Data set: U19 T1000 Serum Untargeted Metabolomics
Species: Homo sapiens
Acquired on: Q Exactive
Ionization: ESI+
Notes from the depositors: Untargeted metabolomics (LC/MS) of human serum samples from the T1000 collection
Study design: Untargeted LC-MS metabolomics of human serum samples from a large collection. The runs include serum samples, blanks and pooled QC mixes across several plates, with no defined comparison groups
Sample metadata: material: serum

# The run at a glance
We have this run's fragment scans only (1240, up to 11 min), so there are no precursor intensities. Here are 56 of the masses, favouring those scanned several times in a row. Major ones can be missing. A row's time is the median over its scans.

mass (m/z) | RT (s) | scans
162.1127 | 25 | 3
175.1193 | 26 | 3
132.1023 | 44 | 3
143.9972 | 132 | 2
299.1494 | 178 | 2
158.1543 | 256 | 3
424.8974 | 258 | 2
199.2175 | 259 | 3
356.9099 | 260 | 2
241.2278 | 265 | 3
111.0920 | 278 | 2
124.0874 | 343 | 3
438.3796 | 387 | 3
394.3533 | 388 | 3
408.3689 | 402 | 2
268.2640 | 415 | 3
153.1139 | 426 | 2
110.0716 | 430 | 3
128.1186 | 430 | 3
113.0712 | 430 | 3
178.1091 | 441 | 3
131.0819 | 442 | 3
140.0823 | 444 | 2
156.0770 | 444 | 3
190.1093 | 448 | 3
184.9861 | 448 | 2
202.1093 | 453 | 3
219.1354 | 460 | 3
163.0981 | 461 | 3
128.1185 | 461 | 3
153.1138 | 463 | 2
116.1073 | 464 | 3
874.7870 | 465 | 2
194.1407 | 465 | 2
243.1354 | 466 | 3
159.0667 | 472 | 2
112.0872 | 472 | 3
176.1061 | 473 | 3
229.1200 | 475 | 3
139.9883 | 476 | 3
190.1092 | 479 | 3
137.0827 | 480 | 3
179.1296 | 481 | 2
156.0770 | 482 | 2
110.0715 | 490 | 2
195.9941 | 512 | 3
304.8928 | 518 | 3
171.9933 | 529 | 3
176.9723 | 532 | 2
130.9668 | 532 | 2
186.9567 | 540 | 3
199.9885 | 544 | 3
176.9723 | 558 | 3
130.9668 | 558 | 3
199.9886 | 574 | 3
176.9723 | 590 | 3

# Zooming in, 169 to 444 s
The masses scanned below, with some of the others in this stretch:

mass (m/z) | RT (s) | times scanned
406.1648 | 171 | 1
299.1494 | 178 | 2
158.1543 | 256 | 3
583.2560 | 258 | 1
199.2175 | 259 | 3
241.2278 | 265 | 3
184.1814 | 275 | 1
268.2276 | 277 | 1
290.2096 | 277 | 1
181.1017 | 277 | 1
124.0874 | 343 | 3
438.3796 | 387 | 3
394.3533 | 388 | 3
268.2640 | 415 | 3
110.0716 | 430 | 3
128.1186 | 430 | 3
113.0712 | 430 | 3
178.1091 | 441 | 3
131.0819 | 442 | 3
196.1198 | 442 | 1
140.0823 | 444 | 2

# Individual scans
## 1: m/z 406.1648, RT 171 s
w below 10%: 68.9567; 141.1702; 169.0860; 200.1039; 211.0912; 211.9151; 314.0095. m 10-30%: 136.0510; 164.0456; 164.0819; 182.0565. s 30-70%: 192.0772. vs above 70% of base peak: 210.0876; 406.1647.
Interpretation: Ion C19H25ClN5O3+, likely [M+H]+ of C19H24ClN5O3; structure open. Confidence 0.96.
Chance of each structure for C19H24ClN5O3 [M+H]+: O=c1n(CCCN2CCN(c3cccc(Cl)c3)CC2)nc2n1C=CC(O)C2O: 0.12 | other: 0.88
Assigned peaks: 406.1647: C19H25ClN5O3+ precursor | 210.0876: C9H12N3O3+ | 200.1039: C8H14N3O3+ | 192.0772: C9H10N3O2+ | 182.0565: C7H8N3O3+ | 164.0819: C8H10N3O+ | 164.0456: C7H6N3O2+ | 136.0510: C6H6N3O+

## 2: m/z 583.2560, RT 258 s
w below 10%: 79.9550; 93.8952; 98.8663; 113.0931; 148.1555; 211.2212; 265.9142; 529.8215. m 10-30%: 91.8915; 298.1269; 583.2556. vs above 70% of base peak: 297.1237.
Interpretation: Ion formula C33H35N4O6+; adduct and structure open. Confidence 0.92.
Assigned peaks: 583.2556: C33H35N4O6+ precursor | 297.1237: C17H17N2O3+

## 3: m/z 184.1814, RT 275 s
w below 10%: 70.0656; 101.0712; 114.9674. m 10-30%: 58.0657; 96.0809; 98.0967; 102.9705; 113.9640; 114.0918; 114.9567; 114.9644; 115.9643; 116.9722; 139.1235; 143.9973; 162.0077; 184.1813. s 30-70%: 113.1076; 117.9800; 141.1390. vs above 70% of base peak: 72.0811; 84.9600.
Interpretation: Ion formula C10H22N3+; adduct and structure open. Another ion of the same compound would help confirm this. Some main peaks are unassigned, so the spectrum may be mixed.

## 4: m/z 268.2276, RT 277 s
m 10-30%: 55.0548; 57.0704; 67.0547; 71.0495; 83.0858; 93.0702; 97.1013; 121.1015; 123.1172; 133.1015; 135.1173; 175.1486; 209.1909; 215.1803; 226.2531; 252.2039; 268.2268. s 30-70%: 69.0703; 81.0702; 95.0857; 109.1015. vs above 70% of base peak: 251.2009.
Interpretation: Ion formula C16H30NO2+; adduct and structure open. Confidence 0.98.
Assigned peaks: 268.2268: C16H30NO2+ precursor | 251.2009: C16H27O2+ (NH3 lost) | 215.1803: C16H23+ (2 H2O + NH3 lost) | 209.1909: C14H25O+ (C2H5NO lost) | 175.1486: C13H19+ | 135.1173: C10H15+ | 133.1015: C10H13+ | 123.1172: C9H15+ | 121.1015: C9H13+ | 109.1015: C8H13+ | 97.1013: C7H13+ | 95.0857: C7H11+ | 93.0702: C7H9+ | 83.0858: C6H11+ | 81.0702: C6H9+ | 71.0495: C4H7O+ | 69.0703: C5H9+ | 67.0547: C5H7+ | 57.0704: C4H9+ | 55.0548: C4H7+

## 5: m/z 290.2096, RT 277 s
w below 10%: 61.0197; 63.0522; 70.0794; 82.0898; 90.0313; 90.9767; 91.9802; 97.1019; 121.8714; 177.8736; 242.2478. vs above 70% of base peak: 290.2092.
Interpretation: Ion formula C16H29NNaO2+; adduct and structure open. Another ion of the same compound would help confirm this.

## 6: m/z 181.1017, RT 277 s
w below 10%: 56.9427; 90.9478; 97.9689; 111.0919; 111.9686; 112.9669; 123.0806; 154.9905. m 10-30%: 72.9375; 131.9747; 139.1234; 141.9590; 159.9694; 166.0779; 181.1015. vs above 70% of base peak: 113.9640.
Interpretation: Ion formula C14H13+; adduct and structure open. This scan alone may not settle the call. Some main peaks are unassigned, so the spectrum may be mixed.

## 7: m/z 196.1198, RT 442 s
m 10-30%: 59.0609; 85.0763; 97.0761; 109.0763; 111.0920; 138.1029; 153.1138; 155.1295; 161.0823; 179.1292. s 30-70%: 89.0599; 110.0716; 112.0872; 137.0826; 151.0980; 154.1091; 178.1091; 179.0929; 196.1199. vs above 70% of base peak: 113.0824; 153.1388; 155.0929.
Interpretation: Ion formula C8H14N5O+; adduct and structure open. Confidence 0.98.
Assigned peaks: 196.1199: C8H14N5O+ precursor | 179.0929: C8H11N4O+ (NH3 lost) | 178.1091: C8H12N5+ (H2O lost) | 161.0823: C8H9N4+ (H2O + NH3 lost) | 155.0929: C6H11N4O+ (C2H3N lost) | 154.1091: C6H12N5+ (C2H2O lost) | 153.1138: C7H13N4+ (HNCO lost) | 151.0980: C7H11N4+ (CH3NO lost) | 138.1029: C7H12N3+ (CH2N2O lost) | 137.0826: C6H9N4+ (C2H5NO lost) | 113.0824: C4H9N4+ (C4H5NO lost) | 112.0872: C5H10N3+ (C3H4N2O lost) | 111.0920: C6H11N2+ (C2H3N3O lost) | 110.0716: C5H8N3+ (C3H6N2O lost) | 109.0763: C6H9N2+ (C2H5N3O lost) | 97.0761: C5H9N2+ (C3H5N3O lost) | 85.0763: C4H9N2+ | 59.0609: C2H7N2+

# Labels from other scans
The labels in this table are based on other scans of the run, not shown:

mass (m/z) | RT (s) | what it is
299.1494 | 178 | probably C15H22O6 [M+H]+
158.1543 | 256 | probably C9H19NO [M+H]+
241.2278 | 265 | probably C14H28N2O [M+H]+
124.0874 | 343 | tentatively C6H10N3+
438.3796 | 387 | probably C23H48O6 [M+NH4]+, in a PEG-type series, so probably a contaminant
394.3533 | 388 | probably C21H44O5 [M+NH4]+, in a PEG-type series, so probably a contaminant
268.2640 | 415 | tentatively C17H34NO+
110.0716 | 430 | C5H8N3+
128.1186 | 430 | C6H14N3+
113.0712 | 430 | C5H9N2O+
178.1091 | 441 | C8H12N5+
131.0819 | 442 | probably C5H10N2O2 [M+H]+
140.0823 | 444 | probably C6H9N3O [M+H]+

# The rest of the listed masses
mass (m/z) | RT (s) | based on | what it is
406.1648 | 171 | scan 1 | probably C19H24ClN5O3 [M+H]+
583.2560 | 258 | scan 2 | C33H35N4O6+
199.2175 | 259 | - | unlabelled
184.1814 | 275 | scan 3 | probably C10H22N3+ (the spectrum may be mixed)
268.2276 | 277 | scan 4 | C16H30NO2+
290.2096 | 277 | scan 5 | probably C16H29NNaO2+
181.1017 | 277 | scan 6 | probably C14H13+ (the spectrum may be mixed)
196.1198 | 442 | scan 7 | C8H14N5O+